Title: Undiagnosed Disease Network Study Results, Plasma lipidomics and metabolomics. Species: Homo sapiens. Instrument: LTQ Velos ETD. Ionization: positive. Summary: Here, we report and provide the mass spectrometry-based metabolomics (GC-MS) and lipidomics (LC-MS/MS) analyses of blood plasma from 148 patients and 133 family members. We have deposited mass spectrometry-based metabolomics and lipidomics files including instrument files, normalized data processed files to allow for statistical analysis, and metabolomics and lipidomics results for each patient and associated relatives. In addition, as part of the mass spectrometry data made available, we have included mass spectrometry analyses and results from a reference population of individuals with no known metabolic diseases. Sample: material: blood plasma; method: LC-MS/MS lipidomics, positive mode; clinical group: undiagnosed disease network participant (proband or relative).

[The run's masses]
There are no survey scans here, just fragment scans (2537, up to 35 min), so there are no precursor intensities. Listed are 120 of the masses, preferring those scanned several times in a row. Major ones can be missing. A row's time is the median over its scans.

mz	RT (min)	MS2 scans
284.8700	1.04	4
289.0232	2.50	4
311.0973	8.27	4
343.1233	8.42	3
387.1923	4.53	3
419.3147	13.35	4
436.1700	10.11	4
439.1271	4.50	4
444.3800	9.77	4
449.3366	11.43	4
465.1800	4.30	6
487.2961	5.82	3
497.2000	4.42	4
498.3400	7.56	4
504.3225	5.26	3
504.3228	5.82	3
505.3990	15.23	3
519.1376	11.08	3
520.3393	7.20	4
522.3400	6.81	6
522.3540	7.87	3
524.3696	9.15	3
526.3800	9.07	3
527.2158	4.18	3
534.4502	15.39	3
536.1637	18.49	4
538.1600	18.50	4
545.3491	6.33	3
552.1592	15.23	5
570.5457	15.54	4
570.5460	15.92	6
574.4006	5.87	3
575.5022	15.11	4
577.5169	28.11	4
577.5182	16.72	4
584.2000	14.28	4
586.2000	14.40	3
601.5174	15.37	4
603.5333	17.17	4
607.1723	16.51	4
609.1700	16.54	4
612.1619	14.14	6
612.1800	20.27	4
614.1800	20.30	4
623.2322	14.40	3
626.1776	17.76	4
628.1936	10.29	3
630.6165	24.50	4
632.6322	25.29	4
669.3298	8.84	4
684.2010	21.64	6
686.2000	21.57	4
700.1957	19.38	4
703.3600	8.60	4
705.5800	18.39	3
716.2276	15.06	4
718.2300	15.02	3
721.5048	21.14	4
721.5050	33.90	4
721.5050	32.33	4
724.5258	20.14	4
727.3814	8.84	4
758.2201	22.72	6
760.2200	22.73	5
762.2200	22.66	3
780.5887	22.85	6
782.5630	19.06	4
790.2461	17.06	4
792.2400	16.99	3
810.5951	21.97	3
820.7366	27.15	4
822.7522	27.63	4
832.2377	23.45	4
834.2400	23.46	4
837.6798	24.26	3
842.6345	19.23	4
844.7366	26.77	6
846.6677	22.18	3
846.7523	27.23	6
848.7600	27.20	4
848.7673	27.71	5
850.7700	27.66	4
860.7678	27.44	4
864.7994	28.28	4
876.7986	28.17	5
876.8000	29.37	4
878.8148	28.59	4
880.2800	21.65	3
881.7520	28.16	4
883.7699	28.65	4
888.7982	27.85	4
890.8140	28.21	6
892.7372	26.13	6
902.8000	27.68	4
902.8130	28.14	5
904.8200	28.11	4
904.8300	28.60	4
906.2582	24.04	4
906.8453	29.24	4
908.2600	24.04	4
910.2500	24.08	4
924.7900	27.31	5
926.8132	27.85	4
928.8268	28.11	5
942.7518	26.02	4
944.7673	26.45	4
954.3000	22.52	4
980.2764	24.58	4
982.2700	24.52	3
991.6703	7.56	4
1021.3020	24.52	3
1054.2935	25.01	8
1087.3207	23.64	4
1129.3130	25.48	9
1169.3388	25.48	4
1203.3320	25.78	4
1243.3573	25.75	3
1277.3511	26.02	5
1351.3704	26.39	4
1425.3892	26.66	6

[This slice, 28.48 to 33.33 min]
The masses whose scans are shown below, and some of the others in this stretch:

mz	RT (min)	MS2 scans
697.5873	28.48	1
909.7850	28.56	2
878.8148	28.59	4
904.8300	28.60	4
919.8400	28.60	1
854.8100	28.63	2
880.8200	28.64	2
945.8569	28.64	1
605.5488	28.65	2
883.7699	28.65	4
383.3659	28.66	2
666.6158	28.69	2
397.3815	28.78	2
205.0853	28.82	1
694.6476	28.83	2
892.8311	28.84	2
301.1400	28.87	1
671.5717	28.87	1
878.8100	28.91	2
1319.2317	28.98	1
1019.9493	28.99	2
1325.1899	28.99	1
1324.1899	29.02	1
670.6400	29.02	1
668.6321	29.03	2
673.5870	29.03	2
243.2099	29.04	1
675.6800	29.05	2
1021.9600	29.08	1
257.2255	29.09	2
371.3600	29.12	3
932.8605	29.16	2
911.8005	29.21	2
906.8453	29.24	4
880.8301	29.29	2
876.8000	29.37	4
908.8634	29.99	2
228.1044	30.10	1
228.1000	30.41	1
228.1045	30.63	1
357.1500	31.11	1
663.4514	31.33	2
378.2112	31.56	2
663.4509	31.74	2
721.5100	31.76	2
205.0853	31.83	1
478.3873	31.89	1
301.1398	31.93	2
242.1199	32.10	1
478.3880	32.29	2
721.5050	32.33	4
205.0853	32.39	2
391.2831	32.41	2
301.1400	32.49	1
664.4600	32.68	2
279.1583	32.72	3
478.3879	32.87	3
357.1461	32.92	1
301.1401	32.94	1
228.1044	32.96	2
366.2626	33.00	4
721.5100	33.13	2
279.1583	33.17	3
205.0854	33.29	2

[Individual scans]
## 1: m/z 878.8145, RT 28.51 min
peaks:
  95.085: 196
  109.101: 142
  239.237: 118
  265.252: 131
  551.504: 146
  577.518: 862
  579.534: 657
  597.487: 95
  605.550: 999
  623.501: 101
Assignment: triacylglycerol; TG 52:1; C55H104O6; [M+NH4]+.

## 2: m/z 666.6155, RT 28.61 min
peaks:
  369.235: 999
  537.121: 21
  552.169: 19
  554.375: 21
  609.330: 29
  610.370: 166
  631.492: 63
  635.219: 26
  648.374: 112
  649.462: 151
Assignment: Composition C45H80NO2+; not identified further. This scan alone may not settle the call. Much of the strong signal is not assigned to this ion.

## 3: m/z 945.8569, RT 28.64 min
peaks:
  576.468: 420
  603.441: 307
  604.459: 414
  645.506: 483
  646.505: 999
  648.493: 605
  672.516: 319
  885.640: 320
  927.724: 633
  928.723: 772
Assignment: Tentative composition C59H113N2O6+. Another ion of the same compound would help confirm this. Much of the strong signal is not assigned to this ion.

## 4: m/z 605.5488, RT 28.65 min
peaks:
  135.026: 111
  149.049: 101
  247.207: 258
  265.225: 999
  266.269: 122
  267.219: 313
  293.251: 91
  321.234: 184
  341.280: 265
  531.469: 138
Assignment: Composition C39H73O4+; not identified further. This scan alone may not settle the call.

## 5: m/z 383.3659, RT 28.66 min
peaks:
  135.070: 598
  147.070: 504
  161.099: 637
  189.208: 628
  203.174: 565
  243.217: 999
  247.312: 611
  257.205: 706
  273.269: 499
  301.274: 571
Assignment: Composition C28H47+; not identified further. This scan alone may not settle the call. Much of the strong signal is not assigned to this ion.

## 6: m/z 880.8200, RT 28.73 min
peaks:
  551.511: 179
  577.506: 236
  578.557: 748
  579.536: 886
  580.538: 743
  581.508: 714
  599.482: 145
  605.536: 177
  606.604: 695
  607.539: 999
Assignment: Tentative composition C55H108NO6+. What was isolated is the M+2 isotope of that ion.

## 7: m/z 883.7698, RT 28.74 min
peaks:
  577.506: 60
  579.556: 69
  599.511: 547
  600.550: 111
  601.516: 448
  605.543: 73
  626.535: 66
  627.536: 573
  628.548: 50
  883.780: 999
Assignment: This mass peaks at the same time as that of scan 1, and the two masses fit one molecule, C55H104O6, as [M+NH4]+ there and [M+Na]+ here. So this ion is probably C55H104NaO6+.

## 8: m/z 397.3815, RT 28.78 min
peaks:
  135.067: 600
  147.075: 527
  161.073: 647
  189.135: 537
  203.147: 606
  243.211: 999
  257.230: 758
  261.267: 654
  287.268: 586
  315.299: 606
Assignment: Tentative composition C29H49+. Much of the strong signal is not assigned to this ion.

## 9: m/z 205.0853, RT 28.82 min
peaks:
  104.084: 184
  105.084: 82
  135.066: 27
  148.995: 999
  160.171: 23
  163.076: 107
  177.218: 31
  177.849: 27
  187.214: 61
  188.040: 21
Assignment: Mass differences fit C2H2O to 163.076. Composition C12H13O3+; not identified further. This scan alone may not settle the call. Much of the strong signal is not assigned to this ion.

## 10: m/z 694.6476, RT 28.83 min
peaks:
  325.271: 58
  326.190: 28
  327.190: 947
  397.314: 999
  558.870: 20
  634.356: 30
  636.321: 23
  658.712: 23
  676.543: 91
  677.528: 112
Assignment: Tentative composition C47H84NO2+. This scan alone may not settle the call. Much of the strong signal is not assigned to this ion.

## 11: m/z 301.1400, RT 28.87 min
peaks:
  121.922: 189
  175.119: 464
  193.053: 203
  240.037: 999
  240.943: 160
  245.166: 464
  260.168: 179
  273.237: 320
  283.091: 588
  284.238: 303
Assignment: Tentative composition C16H22NaO4+.

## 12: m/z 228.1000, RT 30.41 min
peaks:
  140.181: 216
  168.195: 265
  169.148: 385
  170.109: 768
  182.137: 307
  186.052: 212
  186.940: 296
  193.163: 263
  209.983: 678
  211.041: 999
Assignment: Mass differences fit C3H6 to 186.052. No confident formula. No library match.

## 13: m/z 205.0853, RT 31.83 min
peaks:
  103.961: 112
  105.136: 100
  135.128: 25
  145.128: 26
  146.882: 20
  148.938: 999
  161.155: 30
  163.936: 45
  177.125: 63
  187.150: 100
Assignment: Composition C12H13O3+; not identified further. This scan alone may not settle the call. Much of the strong signal is not assigned to this ion.

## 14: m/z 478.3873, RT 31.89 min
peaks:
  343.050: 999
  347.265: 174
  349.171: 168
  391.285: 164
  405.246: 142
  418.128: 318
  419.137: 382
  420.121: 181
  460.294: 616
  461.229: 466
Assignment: Tentative composition C29H52NO4+. This scan alone may not settle the call. Much of the strong signal is not assigned to this ion.

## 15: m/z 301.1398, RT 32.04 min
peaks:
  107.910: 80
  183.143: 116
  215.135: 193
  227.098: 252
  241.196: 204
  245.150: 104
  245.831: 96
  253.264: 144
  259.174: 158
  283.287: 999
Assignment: Tentative composition C16H22NaO4+. This scan alone may not settle the call.

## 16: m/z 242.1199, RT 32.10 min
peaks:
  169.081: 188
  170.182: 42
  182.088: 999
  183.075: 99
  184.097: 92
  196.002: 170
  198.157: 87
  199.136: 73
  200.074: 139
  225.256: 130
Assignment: Mass differences fit C3H6 to 200.074. Tentative composition C12H20NO2S+. This scan alone may not settle the call. Much of the strong signal is not assigned to this ion.

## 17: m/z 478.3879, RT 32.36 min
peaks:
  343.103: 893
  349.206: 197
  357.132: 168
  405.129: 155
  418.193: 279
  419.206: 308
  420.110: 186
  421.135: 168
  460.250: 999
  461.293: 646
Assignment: Tentative composition C29H52NO4+. This scan alone may not settle the call. Much of the strong signal is not assigned to this ion.

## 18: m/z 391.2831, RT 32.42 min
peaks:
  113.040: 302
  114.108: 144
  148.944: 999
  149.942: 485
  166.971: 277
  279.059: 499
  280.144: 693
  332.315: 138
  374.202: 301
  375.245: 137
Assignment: Tentative composition C24H39O4+. This scan alone may not settle the call. Much of the strong signal is not assigned to this ion.

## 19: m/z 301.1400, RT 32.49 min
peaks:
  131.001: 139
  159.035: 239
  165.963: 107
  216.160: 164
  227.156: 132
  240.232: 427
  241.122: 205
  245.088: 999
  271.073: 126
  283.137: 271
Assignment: Tentative composition C16H22NaO4+. This scan alone may not settle the call.

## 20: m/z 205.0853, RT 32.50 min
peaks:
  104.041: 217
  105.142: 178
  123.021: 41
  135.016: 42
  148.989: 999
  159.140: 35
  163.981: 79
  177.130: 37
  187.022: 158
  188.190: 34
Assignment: Tentative composition C12H13O3+. This scan alone may not settle the call. Much of the strong signal is not assigned to this ion.

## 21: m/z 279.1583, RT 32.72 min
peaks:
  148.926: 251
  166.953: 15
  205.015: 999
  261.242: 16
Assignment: Composition C16H23O4+; not identified further. This scan alone may not settle the call. Much of the strong signal is not assigned to this ion.

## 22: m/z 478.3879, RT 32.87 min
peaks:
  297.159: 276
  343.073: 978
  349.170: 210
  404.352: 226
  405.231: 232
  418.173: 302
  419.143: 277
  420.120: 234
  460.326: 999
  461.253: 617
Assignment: Tentative composition C29H52NO4+. Much of the strong signal is not assigned to this ion.

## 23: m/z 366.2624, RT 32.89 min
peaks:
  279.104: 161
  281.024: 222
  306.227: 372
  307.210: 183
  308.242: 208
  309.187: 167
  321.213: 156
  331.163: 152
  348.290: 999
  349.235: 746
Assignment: Tentative composition C21H36NO4+. This scan alone may not settle the call. Much of the strong signal is not assigned to this ion.

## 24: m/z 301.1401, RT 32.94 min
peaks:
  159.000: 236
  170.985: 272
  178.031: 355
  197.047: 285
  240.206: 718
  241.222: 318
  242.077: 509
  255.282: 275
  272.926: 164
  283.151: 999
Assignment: Tentative composition C16H22NaO4+. This scan alone may not settle the call.

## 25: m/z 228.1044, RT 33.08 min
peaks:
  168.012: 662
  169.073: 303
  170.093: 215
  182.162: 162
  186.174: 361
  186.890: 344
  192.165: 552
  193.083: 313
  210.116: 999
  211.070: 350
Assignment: Tentative composition C11H18NO2S+. This scan alone may not settle the call. Much of the strong signal is not assigned to this ion.

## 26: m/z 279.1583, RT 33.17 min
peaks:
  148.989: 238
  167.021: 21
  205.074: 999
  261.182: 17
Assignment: Composition C16H23O4+; not identified further. This scan alone may not settle the call. Much of the strong signal is not assigned to this ion.

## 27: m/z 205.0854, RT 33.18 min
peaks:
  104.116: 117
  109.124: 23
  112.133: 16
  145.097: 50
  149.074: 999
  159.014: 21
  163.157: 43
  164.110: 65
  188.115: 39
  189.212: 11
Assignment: Tentative composition C12H13O3+. This scan alone may not settle the call. Much of the strong signal is not assigned to this ion.

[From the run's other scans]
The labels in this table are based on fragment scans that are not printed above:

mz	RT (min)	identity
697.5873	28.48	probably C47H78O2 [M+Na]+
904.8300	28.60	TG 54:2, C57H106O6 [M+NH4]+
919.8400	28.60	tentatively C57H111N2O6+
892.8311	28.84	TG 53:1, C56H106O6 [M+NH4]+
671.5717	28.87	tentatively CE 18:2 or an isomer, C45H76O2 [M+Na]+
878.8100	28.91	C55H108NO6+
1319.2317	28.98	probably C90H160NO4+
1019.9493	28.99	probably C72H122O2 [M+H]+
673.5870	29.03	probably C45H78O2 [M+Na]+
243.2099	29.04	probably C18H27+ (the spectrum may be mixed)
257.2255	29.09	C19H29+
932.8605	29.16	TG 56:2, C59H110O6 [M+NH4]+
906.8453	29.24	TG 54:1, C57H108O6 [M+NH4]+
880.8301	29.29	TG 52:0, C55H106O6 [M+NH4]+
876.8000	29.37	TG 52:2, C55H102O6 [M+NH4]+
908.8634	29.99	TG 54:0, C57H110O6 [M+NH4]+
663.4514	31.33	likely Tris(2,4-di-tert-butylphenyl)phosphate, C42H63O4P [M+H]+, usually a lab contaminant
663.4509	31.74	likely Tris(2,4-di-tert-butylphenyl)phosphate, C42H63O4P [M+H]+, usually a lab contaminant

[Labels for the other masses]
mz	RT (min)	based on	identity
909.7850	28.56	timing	probably [M+Na]+ of the molecule that gives 904.8300 (TG 54:2)
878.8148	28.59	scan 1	TG 52:1, C55H104O6 [M+NH4]+
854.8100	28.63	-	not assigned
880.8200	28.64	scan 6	perhaps an isotope peak of C55H108NO6+
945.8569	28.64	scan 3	tentatively C59H113N2O6+ (the spectrum may be mixed)
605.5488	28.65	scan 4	probably C39H73O4+
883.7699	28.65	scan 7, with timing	probably [M+Na]+ of the molecule that gives 878.8148 (TG 52:1)
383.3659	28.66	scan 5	probably C28H47+ (the spectrum may be mixed)
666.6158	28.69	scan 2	probably C45H80NO2+ (the spectrum may be mixed)
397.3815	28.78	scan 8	tentatively C29H49+ (the spectrum may be mixed)
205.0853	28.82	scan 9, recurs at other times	probably C12H13O3+ (the spectrum may be mixed) (perhaps background, or a peak's tail)
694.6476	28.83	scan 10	tentatively C47H84NO2+ (the spectrum may be mixed)
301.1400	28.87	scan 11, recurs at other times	tentatively C16H22NaO4+ (perhaps background, or a peak's tail)
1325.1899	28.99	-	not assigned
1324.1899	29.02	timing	probably [2M+Na]+ of the molecule that gives 673.5870 (C45H78O2)
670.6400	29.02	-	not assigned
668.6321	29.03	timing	probably [M+NH4]+ of the molecule that gives 673.5870 (C45H78O2)
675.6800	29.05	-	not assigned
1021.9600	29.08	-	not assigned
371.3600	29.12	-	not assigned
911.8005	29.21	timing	probably [M+Na]+ of the molecule that gives 906.8453 (TG 54:1)
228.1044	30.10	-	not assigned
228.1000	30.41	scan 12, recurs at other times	not assigned (perhaps background, or a peak's tail)
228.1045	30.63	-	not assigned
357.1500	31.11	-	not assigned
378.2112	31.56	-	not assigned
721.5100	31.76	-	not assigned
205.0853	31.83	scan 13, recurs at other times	probably C12H13O3+ (the spectrum may be mixed) (perhaps background, or a peak's tail)
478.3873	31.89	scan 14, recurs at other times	tentatively C29H52NO4+ (the spectrum may be mixed) (perhaps background, or a peak's tail)
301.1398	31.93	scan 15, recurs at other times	tentatively C16H22NaO4+ (perhaps background, or a peak's tail)
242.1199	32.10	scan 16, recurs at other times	tentatively C12H20NO2S+ (the spectrum may be mixed) (perhaps background, or a peak's tail)
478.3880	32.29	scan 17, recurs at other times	tentatively C29H52NO4+ (the spectrum may be mixed) (perhaps background, or a peak's tail)
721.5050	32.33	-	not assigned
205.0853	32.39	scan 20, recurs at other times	tentatively C12H13O3+ (the spectrum may be mixed) (perhaps background, or a peak's tail)
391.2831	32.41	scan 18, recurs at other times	tentatively C24H39O4+ (the spectrum may be mixed) (perhaps background, or a peak's tail)
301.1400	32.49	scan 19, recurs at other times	tentatively C16H22NaO4+ (perhaps background, or a peak's tail)
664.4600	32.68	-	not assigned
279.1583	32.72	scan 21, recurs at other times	probably C16H23O4+ (the spectrum may be mixed) (perhaps background, or a peak's tail)
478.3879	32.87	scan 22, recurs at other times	tentatively C29H52NO4+ (the spectrum may be mixed) (perhaps background, or a peak's tail)
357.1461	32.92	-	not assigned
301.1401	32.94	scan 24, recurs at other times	tentatively C16H22NaO4+ (perhaps background, or a peak's tail)
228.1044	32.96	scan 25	tentatively C11H18NO2S+ (the spectrum may be mixed)
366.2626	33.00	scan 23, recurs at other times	tentatively C21H36NO4+ (the spectrum may be mixed) (perhaps background, or a peak's tail)
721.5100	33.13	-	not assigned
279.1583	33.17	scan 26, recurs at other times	probably C16H23O4+ (the spectrum may be mixed) (perhaps background, or a peak's tail)
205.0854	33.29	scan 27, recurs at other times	tentatively C12H13O3+ (the spectrum may be mixed) (perhaps background, or a peak's tail)

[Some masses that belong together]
- At 28.59 min, 2 masses probably come from one molecule, TG 52:1 (C55H104O6): 878.8148 [M+NH4]+ and 883.7699 [M+Na]+.
- At 28.60 min, 2 masses probably come from one molecule, TG 54:2 (C57H106O6): 904.8300 [M+NH4]+ and 909.7850 [M+Na]+.
- At 29.03 min, 3 masses probably come from one molecule, C45H78O2: 673.5870 [M+Na]+, 668.6321 [M+NH4]+ and 1324.1899 [2M+Na]+.
- At 29.24 min, 2 masses probably come from one molecule, TG 54:1 (C57H108O6): 906.8453 [M+NH4]+ and 911.8005 [M+Na]+.